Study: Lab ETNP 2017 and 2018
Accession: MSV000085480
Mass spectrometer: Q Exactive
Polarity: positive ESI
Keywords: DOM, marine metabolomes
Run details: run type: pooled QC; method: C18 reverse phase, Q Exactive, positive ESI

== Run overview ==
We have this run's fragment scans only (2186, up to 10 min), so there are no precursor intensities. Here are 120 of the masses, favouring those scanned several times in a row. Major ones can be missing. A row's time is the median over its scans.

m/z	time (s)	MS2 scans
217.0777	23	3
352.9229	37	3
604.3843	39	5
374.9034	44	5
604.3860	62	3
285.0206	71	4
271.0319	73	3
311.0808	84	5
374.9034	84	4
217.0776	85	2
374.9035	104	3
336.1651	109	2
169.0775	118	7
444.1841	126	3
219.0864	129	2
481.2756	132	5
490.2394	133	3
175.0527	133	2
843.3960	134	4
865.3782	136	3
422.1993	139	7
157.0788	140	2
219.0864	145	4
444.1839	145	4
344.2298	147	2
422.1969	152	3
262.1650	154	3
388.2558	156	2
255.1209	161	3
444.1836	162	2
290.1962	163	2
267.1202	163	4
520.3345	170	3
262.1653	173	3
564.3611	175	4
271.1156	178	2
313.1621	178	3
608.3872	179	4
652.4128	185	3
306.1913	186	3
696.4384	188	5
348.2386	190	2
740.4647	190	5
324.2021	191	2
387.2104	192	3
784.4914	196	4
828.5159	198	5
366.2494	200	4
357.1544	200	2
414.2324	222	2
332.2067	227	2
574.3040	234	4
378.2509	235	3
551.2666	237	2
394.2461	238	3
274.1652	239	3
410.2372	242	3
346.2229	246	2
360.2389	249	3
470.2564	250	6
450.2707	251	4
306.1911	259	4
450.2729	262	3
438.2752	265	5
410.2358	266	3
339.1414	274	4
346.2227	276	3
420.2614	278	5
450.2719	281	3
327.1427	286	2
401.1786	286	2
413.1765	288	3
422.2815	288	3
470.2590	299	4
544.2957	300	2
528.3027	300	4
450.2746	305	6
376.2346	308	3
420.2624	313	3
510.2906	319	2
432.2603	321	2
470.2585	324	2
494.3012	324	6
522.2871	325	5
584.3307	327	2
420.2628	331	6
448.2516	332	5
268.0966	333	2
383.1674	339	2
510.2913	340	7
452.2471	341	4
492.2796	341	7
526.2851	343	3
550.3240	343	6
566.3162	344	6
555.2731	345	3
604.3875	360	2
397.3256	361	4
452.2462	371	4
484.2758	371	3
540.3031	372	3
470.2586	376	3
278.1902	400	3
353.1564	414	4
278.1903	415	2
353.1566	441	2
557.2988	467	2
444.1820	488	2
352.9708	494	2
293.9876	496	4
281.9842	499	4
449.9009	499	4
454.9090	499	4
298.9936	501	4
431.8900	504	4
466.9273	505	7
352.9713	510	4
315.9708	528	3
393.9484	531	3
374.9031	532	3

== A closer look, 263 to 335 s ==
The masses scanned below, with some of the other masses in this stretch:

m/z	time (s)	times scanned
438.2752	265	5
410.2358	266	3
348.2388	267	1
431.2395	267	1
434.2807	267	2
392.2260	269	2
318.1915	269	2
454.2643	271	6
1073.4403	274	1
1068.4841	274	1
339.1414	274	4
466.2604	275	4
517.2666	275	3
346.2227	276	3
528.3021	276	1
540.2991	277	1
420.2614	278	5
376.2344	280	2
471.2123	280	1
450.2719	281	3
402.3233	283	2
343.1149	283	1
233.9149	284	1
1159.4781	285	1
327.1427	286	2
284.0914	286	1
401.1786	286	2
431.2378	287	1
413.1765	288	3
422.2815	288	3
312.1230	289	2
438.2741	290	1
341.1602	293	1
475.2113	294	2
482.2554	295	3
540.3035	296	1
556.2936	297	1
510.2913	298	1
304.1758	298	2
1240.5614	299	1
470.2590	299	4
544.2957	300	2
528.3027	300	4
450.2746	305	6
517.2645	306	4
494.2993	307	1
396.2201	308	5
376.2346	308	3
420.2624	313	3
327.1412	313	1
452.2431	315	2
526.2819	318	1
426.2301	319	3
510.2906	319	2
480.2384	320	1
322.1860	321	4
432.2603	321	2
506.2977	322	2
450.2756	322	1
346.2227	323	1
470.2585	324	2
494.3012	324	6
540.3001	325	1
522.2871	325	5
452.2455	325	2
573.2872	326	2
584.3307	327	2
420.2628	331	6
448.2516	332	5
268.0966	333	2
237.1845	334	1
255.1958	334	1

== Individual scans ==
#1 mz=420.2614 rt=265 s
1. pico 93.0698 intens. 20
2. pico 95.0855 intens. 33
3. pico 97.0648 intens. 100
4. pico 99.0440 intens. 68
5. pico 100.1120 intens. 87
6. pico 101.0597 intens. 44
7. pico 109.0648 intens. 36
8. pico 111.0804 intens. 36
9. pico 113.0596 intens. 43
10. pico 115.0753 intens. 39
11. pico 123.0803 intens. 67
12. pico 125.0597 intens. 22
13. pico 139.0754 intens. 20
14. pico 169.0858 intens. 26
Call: Fragments with one fitting formula: 125.0597 C7H9O2+, 115.0753 C6H11O2+, 113.0596 C6H9O2+, 111.0804 C7H11O+, 109.0648 C7H9O+, 101.0597 C5H9O2+, 100.1120 C6H14N+, 99.0440 C5H7O2+, 97.0648 C6H9O+, 95.0855 C7H11+, 93.0698 C7H9+.

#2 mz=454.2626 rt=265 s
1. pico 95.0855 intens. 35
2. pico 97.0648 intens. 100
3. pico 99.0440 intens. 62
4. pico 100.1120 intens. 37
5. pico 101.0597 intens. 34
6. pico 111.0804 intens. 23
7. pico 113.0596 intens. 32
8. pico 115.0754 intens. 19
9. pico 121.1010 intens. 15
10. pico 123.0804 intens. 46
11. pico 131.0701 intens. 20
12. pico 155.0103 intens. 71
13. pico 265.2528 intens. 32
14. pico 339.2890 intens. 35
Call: Best ion formula, uncertain: C20H40NO10+. A better scan would help confirm this.
Peaks: m/z 95.0855 C7H11+; m/z 97.0648 C6H9O+; m/z 99.0440 C5H7O2+; m/z 101.0597 C5H9O2+; m/z 111.0804 C7H11O+; m/z 113.0596 C6H9O2+; m/z 115.0754 C6H11O2+; m/z 131.0701 C6H11O3+; m/z 265.2528 C18H33O+

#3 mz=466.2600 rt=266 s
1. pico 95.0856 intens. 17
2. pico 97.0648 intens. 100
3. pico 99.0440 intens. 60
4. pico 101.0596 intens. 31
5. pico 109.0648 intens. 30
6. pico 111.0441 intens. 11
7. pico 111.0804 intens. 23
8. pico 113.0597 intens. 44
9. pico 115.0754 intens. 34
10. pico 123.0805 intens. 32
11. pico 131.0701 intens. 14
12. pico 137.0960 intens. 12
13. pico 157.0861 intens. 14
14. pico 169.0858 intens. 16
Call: Formula candidates: C28H36NO5+, score 0.34. Fragments with one fitting formula: 157.0861 C8H13O3+, 131.0701 C6H11O3+, 115.0754 C6H11O2+, 113.0597 C6H9O2+, 111.0804 C7H11O+, 111.0441 C6H7O2+, 109.0648 C7H9O+, 101.0596 C5H9O2+, 99.0440 C5H7O2+, 97.0648 C6H9O+, 95.0856 C7H11+.

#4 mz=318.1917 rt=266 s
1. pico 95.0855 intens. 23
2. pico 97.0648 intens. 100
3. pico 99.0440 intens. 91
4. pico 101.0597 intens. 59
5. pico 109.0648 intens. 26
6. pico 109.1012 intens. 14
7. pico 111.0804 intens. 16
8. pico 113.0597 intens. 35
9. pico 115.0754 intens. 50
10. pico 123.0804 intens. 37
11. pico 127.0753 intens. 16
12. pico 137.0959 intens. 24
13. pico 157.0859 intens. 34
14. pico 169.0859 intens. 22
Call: Likely formula C15H24O6 ([M+NH4]+, ion C15H28NO6+).
Peaks: m/z 95.0855 C7H11+; m/z 97.0648 C6H9O+; m/z 99.0440 C5H7O2+; m/z 101.0597 C5H9O2+; m/z 109.0648 C7H9O+; m/z 109.1012 C8H13+; m/z 111.0804 C7H11O+; m/z 113.0597 C6H9O2+; m/z 115.0754 C6H11O2+; m/z 127.0753 C7H11O2+; m/z 157.0859 C8H13O3+; m/z 169.0859 C9H13O3+
Ranked candidates for C15H24O6 [M+NH4]+: CC=COC1C(C2COC(C)(C)O2)OC2OC(C)(C)OC21 10%; something else 90%

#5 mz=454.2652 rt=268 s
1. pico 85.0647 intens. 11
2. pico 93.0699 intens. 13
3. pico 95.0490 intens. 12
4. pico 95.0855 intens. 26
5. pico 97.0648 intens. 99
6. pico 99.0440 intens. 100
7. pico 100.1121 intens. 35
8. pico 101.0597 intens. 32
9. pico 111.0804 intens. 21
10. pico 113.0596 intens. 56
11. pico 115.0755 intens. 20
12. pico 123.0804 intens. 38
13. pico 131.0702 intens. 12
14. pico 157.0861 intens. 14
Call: Best ion formula, uncertain: C20H40NO10+.
Peaks: m/z 85.0647 C5H9O+; m/z 93.0699 C7H9+; m/z 95.0490 C6H7O+; m/z 95.0855 C7H11+; m/z 97.0648 C6H9O+; m/z 99.0440 C5H7O2+; m/z 101.0597 C5H9O2+; m/z 111.0804 C7H11O+; m/z 113.0596 C6H9O2+; m/z 115.0755 C6H11O2+; m/z 131.0702 C6H11O3+; m/z 157.0861 C8H13O3+

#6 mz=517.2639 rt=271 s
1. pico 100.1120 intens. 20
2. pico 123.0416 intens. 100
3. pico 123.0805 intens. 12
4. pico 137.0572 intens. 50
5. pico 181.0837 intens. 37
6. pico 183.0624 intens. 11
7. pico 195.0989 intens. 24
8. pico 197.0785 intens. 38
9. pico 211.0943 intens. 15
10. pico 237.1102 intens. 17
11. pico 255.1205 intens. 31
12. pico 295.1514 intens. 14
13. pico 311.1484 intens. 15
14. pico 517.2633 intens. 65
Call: Formula candidates: C24H38N4NaO7+, score 0.09. Fragments with one fitting formula: 100.1120 C6H14N+.

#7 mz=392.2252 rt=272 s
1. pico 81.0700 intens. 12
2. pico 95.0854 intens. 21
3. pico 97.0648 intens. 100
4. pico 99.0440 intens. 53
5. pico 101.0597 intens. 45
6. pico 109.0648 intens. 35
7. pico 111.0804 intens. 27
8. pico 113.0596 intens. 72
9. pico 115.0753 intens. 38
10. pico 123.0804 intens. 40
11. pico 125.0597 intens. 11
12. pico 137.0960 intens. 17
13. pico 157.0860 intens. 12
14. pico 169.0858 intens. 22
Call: Level 4: C22H33NO3S | [M+H]+.
Peaks: m/z 81.0700 C6H9+; m/z 95.0854 C7H11+; m/z 97.0648 C6H9O+; m/z 99.0440 C5H7O2+; m/z 101.0597 C5H9O2+; m/z 109.0648 C7H9O+; m/z 111.0804 C7H11O+; m/z 113.0596 C6H9O2+; m/z 115.0753 C6H11O2+; m/z 125.0597 C7H9O2+; m/z 157.0860 C8H13O3+; m/z 169.0858 C9H13O3+

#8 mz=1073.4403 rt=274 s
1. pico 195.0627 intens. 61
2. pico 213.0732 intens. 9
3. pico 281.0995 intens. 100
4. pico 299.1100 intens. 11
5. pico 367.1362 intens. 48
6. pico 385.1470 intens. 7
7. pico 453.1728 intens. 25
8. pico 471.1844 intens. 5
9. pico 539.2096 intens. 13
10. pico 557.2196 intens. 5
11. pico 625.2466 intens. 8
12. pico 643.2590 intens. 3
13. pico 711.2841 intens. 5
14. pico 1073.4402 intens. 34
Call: Likely formula C48H74O25 ([M+Na]+, ion C48H74NaO25+). Class: Carboxylic acids and derivatives.
Peaks: m/z 195.0627 C8H12NaO4+; m/z 213.0732 C8H14NaO5+; m/z 281.0995 C12H18NaO6+; m/z 299.1100 C12H20NaO7+; m/z 367.1362 C16H24NaO8+; m/z 385.1470 C16H26NaO9+; m/z 453.1728 C20H30NaO10+; m/z 1073.4402 C48H74NaO25+ precursor
Ranked candidates for C48H74O25 [M+Na]+: CC(O)CC(=O)OC(C)CC(=O)OC(C)CC(=O)OC(C)CC(=O)OC(C)CC(=O)OC(C)CC(=O)OC(C)CC(=O)OC(C)CC(=O)OC(C)CC(=O)OC(C)CC(=O)OC(C)CC(=O)OC(C)CC(=O)O (in silico) 22%; something else 78%

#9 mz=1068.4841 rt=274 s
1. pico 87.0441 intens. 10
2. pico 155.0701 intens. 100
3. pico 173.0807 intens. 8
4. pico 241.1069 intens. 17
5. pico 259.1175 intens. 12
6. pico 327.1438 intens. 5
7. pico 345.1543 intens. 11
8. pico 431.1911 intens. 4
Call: Elutes with scan 8, and together they fit one molecule, C48H74O25, as [M+Na]+ there and [M+NH4]+ here. That would make the ion C48H78NO25+.
Peaks: m/z 87.0441 C4H7O2+; m/z 155.0701 C8H11O3+; m/z 173.0807 C8H13O4+; m/z 241.1069 C12H17O5+; m/z 259.1175 C12H19O6+; m/z 327.1438 C16H23O7+; m/z 345.1543 C16H25O8+
Ranked candidates for C48H74O25 [M+NH4]+: CC(O)CC(=O)OC(C)CC(=O)OC(C)CC(=O)OC(C)CC(=O)OC(C)CC(=O)OC(C)CC(=O)OC(C)CC(=O)OC(C)CC(=O)OC(C)CC(=O)OC(C)CC(=O)OC(C)CC(=O)OC(C)CC(=O)O (in silico) 21%; something else 79%

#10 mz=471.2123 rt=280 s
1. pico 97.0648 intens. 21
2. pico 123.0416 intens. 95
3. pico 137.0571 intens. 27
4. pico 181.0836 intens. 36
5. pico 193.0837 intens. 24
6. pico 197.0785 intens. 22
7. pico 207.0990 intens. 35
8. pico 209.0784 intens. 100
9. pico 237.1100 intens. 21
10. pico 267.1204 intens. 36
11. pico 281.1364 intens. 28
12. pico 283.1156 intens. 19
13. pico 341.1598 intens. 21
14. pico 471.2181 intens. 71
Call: Fragments with one fitting formula: 97.0648 C6H9O+.

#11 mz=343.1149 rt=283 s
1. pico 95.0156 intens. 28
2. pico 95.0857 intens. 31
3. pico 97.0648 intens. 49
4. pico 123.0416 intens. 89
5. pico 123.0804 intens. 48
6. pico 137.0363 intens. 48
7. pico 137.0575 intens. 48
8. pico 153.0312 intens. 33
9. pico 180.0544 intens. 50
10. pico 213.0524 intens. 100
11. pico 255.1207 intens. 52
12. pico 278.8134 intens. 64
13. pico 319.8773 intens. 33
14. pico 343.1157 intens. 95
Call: Best ion formula, uncertain: C17H20NaO6+.
Peaks: m/z 95.0857 C7H11+; m/z 97.0648 C6H9O+; m/z 137.0575 C6H10NaO2+; m/z 153.0312 C9H6NaO+; m/z 180.0544 C11H9NaO+•; m/z 213.0524 C11H10NaO3+; m/z 343.1157 C17H20NaO6+ precursor

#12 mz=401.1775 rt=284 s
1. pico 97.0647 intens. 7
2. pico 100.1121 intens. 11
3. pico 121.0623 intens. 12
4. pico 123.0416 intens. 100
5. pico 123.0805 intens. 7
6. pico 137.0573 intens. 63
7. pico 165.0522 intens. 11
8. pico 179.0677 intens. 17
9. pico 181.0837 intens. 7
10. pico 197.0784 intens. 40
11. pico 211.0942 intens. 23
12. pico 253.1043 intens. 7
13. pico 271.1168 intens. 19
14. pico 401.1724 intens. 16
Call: Likely formula C17H30O9 ([M+Na]+, ion C17H30NaO9+).
Peaks: m/z 97.0647 C6H9O+; m/z 121.0623 C6H10NaO+; m/z 137.0573 C6H10NaO2+; m/z 165.0522 C7H10NaO3+; m/z 179.0677 C8H12NaO3+; m/z 181.0837 C8H14NaO3+; m/z 197.0784 C8H14NaO4+; m/z 211.0942 C9H16NaO4+; m/z 253.1043 C11H18NaO5+; m/z 271.1168 C13H19O6+

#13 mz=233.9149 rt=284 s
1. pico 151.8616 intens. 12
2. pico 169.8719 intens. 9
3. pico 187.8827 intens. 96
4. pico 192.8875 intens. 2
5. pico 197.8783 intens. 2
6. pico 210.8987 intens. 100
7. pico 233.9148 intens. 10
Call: Likely inorganic or metal-containing ion.

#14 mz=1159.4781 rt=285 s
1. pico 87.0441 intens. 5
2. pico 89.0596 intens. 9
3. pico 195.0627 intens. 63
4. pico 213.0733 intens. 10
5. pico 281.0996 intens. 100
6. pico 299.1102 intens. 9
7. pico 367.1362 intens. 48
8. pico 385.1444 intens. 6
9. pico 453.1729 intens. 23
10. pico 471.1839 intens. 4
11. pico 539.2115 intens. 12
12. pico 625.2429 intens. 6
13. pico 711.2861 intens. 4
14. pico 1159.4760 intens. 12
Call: Likely formula C52H80O27 ([M+Na]+, ion C52H80NaO27+).
Peaks: m/z 87.0441 C4H7O2+; m/z 89.0596 C4H9O2+; m/z 195.0627 C8H12NaO4+; m/z 213.0733 C8H14NaO5+; m/z 281.0996 C12H18NaO6+; m/z 299.1102 C12H20NaO7+; m/z 367.1362 C16H24NaO8+; m/z 385.1444 C25H21O4+; m/z 453.1729 C20H30NaO10+; m/z 471.1839 C20H32NaO11+; m/z 1159.4760 C52H80NaO27+ precursor
Ranked candidates for C52H80O27 [M+Na]+: CC(O)CC(=O)OC(C)CC(=O)OC(C)CC(=O)OC(C)CC(=O)OC(C)CC(=O)OC(C)CC(=O)OC(C)CC(=O)OC(C)CC(=O)OC(C)CC(=O)OC(C)CC(=O)OC(C)CC(=O)OC(C)CC(=O)OC(C)CC(=O)O (in silico) 18%; something else 82%

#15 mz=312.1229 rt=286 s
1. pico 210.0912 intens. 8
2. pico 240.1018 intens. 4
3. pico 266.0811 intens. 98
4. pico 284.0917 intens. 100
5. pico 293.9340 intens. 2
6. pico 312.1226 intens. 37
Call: Ion formula C18H18NO4+; adduct and structure open.
Peaks: m/z 210.0912 C14H12NO+; m/z 266.0811 C16H12NO3+ loss of C2H6O; m/z 284.0917 C16H14NO4+ loss of C2H4; m/z 312.1226 C18H18NO4+ precursor

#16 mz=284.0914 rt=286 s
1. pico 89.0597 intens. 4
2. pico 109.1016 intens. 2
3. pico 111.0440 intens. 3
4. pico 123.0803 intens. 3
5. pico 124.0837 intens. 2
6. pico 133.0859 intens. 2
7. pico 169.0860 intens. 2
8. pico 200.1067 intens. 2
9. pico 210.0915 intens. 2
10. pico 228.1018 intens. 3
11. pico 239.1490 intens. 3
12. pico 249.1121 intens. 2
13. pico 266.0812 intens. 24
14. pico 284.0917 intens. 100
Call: Best ion formula, uncertain: C16H14NO4+.
Peaks: m/z 111.0440 C6H7O2+; m/z 200.1067 C13H14NO+ loss of C3O3; m/z 210.0915 C14H12NO+ loss of C2H2O3; m/z 228.1018 C14H14NO2+ loss of C2O2; m/z 266.0812 C16H12NO3+ loss of H2O; m/z 284.0917 C16H14NO4+ precursor

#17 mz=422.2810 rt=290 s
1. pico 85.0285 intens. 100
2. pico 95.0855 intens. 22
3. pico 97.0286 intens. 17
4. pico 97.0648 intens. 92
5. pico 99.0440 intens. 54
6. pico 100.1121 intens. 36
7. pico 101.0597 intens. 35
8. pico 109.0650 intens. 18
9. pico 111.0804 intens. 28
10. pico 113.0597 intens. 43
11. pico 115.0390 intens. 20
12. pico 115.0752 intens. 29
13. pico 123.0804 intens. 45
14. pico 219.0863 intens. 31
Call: Fragments with one fitting formula: 115.0752 C6H11O2+, 115.0390 C5H7O3+, 113.0597 C6H9O2+, 111.0804 C7H11O+, 109.0650 C7H9O+, 101.0597 C5H9O2+, 100.1121 C6H14N+, 99.0440 C5H7O2+, 97.0648 C6H9O+, 97.0286 C5H5O2+, 95.0855 C7H11+, 85.0285 C4H5O2+.

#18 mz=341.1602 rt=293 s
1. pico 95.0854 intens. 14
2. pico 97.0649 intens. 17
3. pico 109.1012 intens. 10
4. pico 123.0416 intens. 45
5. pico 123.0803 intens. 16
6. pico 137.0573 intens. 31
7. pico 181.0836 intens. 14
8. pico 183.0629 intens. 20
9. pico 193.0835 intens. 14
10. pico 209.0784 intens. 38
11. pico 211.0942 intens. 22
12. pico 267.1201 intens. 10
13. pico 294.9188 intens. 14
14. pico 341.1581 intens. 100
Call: Best ion formula, uncertain: C17H25O7+. A better scan would help confirm this. Much of the strong signal is not assigned to this ion.

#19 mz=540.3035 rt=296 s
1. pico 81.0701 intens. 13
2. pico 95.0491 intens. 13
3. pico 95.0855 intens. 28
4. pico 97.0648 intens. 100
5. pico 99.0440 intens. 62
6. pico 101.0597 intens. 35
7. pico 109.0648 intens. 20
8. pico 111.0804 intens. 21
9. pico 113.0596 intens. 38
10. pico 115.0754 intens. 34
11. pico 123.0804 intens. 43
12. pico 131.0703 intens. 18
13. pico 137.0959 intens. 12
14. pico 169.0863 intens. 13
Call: Formula candidates: C24H46NO12+, score 0.21. Fragments with one fitting formula: 169.0863 C9H13O3+, 131.0703 C6H11O3+, 115.0754 C6H11O2+, 113.0596 C6H9O2+, 111.0804 C7H11O+, 109.0648 C7H9O+, 101.0597 C5H9O2+, 99.0440 C5H7O2+, 97.0648 C6H9O+, 95.0855 C7H11+, 95.0491 C6H7O+, 81.0701 C6H9+.

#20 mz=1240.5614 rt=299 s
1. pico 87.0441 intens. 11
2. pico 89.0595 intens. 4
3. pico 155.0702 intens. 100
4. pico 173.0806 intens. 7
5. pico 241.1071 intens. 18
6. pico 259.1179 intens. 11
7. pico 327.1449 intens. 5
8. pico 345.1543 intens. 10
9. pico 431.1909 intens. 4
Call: Likely formula C56H86O29 ([M+NH4]+, ion C56H90NO29+). Class: Carboxylic acids and derivatives.
Peaks: m/z 87.0441 C4H7O2+; m/z 89.0595 C4H9O2+; m/z 155.0702 C8H11O3+; m/z 173.0806 C8H13O4+; m/z 241.1071 C12H17O5+; m/z 259.1179 C12H19O6+; m/z 327.1449 C16H23O7+; m/z 345.1543 C16H25O8+; m/z 431.1909 C20H31O10+
Ranked candidates for C56H86O29 [M+NH4]+: CC(O)CC(=O)OC(C)CC(=O)OC(C)CC(=O)OC(C)CC(=O)OC(C)CC(=O)OC(C)CC(=O)OC(C)CC(=O)OC(C)CC(=O)OC(C)CC(=O)OC(C)CC(=O)OC(C)CC(=O)OC(C)CC(=O)OC(C)CC(=O)OC(C)CC(=O)O (in silico) 21%; something else 79%

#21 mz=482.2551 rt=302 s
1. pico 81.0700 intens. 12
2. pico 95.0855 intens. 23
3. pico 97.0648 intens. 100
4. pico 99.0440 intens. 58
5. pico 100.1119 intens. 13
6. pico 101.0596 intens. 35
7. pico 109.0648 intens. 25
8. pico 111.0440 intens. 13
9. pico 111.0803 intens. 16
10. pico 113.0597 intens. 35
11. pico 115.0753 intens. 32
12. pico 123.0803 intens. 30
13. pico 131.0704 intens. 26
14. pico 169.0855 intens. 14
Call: Formula candidates: C28H36NO6+, score 0.28. Fragments with one fitting formula: 131.0704 C6H11O3+, 115.0753 C6H11O2+, 113.0597 C6H9O2+, 111.0803 C7H11O+, 111.0440 C6H7O2+, 109.0648 C7H9O+, 101.0596 C5H9O2+, 100.1119 C6H14N+, 99.0440 C5H7O2+, 97.0648 C6H9O+, 95.0855 C7H11+, 81.0700 C6H9+.

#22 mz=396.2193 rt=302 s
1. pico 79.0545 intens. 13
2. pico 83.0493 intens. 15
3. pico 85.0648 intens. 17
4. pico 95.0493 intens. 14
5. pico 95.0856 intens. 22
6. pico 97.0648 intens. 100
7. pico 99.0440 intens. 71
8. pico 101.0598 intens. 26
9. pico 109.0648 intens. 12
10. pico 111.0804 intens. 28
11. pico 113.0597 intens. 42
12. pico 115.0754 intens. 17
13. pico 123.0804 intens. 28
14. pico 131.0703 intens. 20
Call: Formula candidates: C21H34NO4S+, score 0.50. Top candidate: [M+H]+ of C21H33NO4S. Under C21H34NO4S+: fragments: 131.0703 C6H11O3+, 115.0754 C6H11O2+, 113.0597 C6H9O2+, 111.0804 C7H11O+, 109.0648 C7H9O+, 101.0598 C5H9O2+, 99.0440 C5H7O2+, 97.0648 C6H9O+, 95.0856 C7H11+, 95.0493 C6H7O+, 85.0648 C5H9O+, 83.0493 C5H7O+, 79.0545 C6H7+.

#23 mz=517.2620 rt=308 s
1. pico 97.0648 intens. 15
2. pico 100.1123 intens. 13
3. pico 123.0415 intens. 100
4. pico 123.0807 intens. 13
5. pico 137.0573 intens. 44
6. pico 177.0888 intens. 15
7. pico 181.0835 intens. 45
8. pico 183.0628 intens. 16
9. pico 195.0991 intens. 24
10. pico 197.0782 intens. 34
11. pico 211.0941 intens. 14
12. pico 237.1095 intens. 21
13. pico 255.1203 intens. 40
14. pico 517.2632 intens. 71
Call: Fragments with one fitting formula: 100.1123 C6H14N+, 97.0648 C6H9O+.

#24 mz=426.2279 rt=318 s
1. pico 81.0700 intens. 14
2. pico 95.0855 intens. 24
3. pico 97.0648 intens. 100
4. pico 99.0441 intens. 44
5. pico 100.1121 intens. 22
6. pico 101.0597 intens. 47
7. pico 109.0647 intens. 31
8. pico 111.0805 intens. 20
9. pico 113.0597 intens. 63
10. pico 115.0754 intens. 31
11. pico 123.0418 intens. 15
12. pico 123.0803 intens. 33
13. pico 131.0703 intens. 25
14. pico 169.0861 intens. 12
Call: Formula candidates: C25H32NO5+, score 0.89. Under C25H32NO5+: assigned product ions: 169.0861 C9H13O3+, 131.0703 C6H11O3+, 115.0754 C6H11O2+, 113.0597 C6H9O2+, 111.0805 C7H11O+, 109.0647 C7H9O+, 101.0597 C5H9O2+, 100.1121 C6H14N+, 99.0441 C5H7O2+, 97.0648 C6H9O+, 95.0855 C7H11+, 81.0700 C6H9+.

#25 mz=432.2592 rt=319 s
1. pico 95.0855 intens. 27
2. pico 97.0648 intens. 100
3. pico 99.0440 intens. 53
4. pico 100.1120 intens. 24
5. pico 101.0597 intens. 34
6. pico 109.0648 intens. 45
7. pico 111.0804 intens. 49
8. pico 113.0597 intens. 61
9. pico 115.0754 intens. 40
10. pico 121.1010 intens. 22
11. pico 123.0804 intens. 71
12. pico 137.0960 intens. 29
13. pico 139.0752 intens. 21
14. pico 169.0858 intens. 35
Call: Best ion formula, uncertain: C21H38NO8+.
Peaks: m/z 95.0855 C7H11+; m/z 97.0648 C6H9O+; m/z 99.0440 C5H7O2+; m/z 101.0597 C5H9O2+; m/z 109.0648 C7H9O+; m/z 111.0804 C7H11O+; m/z 113.0597 C6H9O2+; m/z 115.0754 C6H11O2+; m/z 139.0752 C8H11O2+; m/z 169.0858 C9H13O3+

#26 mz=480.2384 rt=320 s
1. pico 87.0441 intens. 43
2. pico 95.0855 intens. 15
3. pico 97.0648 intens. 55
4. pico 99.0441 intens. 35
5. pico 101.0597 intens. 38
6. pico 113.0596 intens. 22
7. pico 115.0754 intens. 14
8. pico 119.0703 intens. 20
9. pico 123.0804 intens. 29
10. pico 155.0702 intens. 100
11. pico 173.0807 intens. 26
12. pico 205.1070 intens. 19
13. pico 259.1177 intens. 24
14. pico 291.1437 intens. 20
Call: Best ion formula, uncertain: C28H34NO6+.
Peaks: m/z 87.0441 C4H7O2+; m/z 95.0855 C7H11+; m/z 97.0648 C6H9O+; m/z 99.0441 C5H7O2+; m/z 101.0597 C5H9O2+; m/z 113.0596 C6H9O2+; m/z 115.0754 C6H11O2+; m/z 119.0703 C5H11O3+; m/z 155.0702 C8H11O3+; m/z 173.0807 C8H13O4+; m/z 205.1070 C9H17O5+; m/z 259.1177 C12H19O6+
Ranked candidates for C28H33NO6 [M+H]+: 7-hydroxydeoxyspectinabilin, COc1oc(C(O)CC(C)=CC(C)=CC(C)=CC(C)=Cc2ccc([N+](=O)[O-])cc2)c(C)c(=O)c1C 31%; COc1oc(C2CC(=CC(C)=CC(C)=CC(C)=Cc3ccc(N(O)O)cc3)CO2)c(C)c(=O)c1C 5%; something else 64%

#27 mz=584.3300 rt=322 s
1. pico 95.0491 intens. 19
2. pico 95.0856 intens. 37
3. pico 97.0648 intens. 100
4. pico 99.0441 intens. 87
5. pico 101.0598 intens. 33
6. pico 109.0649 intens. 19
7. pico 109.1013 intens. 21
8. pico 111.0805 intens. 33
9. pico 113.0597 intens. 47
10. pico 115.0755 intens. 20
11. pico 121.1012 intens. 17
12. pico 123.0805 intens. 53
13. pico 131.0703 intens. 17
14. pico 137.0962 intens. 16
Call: Best ion formula, uncertain: C26H50NO13+.
Peaks: m/z 95.0491 C6H7O+; m/z 95.0856 C7H11+; m/z 97.0648 C6H9O+; m/z 99.0441 C5H7O2+; m/z 101.0598 C5H9O2+; m/z 109.0649 C7H9O+; m/z 109.1013 C8H13+; m/z 111.0805 C7H11O+; m/z 113.0597 C6H9O2+; m/z 115.0755 C6H11O2+; m/z 131.0703 C6H11O3+

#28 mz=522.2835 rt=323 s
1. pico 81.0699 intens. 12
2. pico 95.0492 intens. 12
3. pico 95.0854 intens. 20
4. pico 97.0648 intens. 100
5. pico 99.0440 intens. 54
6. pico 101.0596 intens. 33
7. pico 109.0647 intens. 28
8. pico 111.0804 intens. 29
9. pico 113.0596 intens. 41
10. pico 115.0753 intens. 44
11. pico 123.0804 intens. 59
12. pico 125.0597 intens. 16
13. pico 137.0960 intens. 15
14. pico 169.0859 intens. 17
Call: Formula candidates: C24H45NO9P+, score 0.42; C31H40NO6+, score 0.11. Fragments with one fitting formula: 125.0597 C7H9O2+, 115.0753 C6H11O2+, 113.0596 C6H9O2+, 111.0804 C7H11O+, 109.0647 C7H9O+, 101.0596 C5H9O2+, 99.0440 C5H7O2+, 97.0648 C6H9O+, 95.0854 C7H11+, 95.0492 C6H7O+, 81.0699 C6H9+.

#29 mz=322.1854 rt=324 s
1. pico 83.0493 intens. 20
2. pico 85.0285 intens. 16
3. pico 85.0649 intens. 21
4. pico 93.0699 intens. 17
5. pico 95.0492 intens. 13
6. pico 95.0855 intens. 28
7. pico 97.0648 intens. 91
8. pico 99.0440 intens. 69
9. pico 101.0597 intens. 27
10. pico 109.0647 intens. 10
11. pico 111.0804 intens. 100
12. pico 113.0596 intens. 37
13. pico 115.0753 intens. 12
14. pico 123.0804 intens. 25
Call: Likely formula C14H24O7 ([M+NH4]+, ion C14H28NO7+).
Peaks: m/z 83.0493 C5H7O+; m/z 85.0285 C4H5O2+; m/z 85.0649 C5H9O+; m/z 93.0699 C7H9+; m/z 95.0492 C6H7O+; m/z 95.0855 C7H11+; m/z 97.0648 C6H9O+; m/z 99.0440 C5H7O2+; m/z 101.0597 C5H9O2+; m/z 109.0647 C7H9O+; m/z 111.0804 C7H11O+; m/z 113.0596 C6H9O2+; m/z 115.0753 C6H11O2+

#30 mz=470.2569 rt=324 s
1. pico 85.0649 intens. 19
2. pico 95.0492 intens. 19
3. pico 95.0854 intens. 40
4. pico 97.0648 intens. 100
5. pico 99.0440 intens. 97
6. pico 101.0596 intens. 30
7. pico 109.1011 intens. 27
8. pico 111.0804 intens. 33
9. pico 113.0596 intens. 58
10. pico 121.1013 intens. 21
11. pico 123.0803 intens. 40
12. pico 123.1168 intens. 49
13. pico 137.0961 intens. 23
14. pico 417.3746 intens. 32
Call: Formula candidates: C24H40NO6S+, score 0.77. Under C24H40NO6S+: peaks explained: 123.1168 C9H15+, 113.0596 C6H9O2+, 111.0804 C7H11O+, 109.1011 C8H13+, 101.0596 C5H9O2+, 99.0440 C5H7O2+, 97.0648 C6H9O+, 95.0854 C7H11+, 95.0492 C6H7O+, 85.0649 C5H9O+.

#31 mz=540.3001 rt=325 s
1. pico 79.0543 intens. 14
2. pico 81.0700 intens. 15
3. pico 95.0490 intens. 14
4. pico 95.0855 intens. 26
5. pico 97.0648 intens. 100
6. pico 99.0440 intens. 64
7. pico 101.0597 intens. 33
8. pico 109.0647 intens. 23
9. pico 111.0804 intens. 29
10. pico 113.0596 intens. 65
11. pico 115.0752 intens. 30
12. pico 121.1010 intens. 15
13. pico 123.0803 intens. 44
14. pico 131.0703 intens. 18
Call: Formula candidates: C28H48NO5P2+, score 0.50; C24H46NO12+, score 0.32. Top candidate: [M+H]+ of C28H47NO5P2. Under C28H48NO5P2+: peaks explained: 115.0752 C6H11O2+, 113.0596 C6H9O2+, 111.0804 C7H11O+, 109.0647 C7H9O+, 101.0597 C5H9O2+, 99.0440 C5H7O2+, 97.0648 C6H9O+, 95.0855 C7H11+, 95.0490 C6H7O+, 81.0700 C6H9+, 79.0543 C6H7+.

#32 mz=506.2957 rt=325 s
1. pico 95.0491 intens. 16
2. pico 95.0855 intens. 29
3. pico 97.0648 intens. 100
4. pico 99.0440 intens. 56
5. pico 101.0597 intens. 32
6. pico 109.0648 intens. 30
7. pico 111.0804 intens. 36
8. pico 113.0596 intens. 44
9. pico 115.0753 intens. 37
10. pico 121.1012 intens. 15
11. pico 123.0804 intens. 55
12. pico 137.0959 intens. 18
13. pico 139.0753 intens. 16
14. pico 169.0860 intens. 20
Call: Formula candidates: C24H44NO10+, score 0.83. Top candidate: [M+NH4]+ of C24H40O10. Under C24H44NO10+: fragment formulas: 169.0860 C9H13O3+, 139.0753 C8H11O2+, 115.0753 C6H11O2+, 113.0596 C6H9O2+, 111.0804 C7H11O+, 109.0648 C7H9O+, 101.0597 C5H9O2+, 99.0440 C5H7O2+, 97.0648 C6H9O+, 95.0855 C7H11+, 95.0491 C6H7O+.

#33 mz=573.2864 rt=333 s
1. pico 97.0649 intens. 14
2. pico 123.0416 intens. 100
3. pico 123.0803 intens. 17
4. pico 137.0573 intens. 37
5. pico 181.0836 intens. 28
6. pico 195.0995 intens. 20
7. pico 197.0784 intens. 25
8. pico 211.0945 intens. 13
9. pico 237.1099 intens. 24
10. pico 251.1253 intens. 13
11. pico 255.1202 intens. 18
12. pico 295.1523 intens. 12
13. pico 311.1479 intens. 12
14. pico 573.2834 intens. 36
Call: Formula candidates: C26H46NaO12+, score 0.15. Fragments with one fitting formula: 97.0649 C6H9O+.

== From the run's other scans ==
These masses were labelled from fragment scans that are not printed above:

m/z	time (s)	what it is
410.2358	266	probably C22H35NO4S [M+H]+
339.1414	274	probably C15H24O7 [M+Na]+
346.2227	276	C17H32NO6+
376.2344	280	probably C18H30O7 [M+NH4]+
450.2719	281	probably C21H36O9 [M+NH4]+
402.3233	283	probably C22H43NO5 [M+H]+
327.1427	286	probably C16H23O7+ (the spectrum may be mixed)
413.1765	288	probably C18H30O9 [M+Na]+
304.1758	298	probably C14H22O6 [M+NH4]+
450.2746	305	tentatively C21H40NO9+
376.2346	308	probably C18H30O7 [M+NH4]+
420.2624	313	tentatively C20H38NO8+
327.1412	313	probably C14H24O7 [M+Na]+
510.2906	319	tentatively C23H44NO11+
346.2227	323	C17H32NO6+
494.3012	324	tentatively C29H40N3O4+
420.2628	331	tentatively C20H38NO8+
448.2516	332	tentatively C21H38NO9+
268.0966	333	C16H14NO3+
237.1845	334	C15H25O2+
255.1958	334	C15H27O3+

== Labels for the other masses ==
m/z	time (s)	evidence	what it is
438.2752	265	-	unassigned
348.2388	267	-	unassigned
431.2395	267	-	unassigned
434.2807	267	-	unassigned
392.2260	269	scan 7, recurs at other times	probably C22H33NO3S [M+H]+ (perhaps background, or a peak's tail)
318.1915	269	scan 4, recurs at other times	probably C15H24O6 [M+NH4]+ (perhaps background, or a peak's tail)
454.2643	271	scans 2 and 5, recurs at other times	tentatively C20H40NO10+ (perhaps background, or a peak's tail)
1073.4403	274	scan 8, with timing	probably [M+Na]+ of the molecule that gives 1068.4841 (C48H74O25)
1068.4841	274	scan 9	probably C48H74O25 [M+NH4]+
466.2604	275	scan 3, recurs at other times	unassigned (perhaps background, or a peak's tail)
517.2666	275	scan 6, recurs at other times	unassigned (perhaps background, or a peak's tail)
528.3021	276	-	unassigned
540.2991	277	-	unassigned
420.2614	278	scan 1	unassigned
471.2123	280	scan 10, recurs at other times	unassigned (perhaps background, or a peak's tail)
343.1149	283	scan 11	tentatively C17H20NaO6+
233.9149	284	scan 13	probably an inorganic or metal-containing ion
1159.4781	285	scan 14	probably C52H80O27 [M+Na]+
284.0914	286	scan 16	tentatively C16H14NO4+
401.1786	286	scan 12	probably C17H30O9 [M+Na]+
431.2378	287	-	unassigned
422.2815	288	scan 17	unassigned
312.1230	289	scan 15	C18H18NO4+
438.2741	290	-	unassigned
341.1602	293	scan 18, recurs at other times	tentatively C17H25O7+ (the spectrum may be mixed) (perhaps background, or a peak's tail)
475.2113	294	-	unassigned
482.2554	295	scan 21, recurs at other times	unassigned (perhaps background, or a peak's tail)
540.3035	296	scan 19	unassigned
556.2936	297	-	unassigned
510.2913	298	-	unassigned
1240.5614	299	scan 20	probably C56H86O29 [M+NH4]+
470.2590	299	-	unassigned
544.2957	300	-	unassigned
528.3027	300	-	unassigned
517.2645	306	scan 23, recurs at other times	unassigned (perhaps background, or a peak's tail)
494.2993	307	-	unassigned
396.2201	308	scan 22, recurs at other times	unassigned (perhaps background, or a peak's tail)
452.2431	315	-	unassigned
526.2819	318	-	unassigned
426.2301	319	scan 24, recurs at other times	unassigned (perhaps background, or a peak's tail)
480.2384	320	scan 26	tentatively C28H34NO6+
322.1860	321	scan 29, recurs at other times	probably C14H24O7 [M+NH4]+ (perhaps background, or a peak's tail)
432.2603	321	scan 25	tentatively C21H38NO8+
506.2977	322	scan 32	unassigned
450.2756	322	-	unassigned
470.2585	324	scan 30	unassigned
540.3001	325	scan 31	unassigned
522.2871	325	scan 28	unassigned
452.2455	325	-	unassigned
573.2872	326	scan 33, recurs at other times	unassigned (perhaps background, or a peak's tail)
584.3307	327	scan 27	tentatively C26H50NO13+

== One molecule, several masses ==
- At 274 s, 2 masses probably come from one molecule, C48H74O25: 1068.4841 [M+NH4]+ and 1073.4403 [M+Na]+.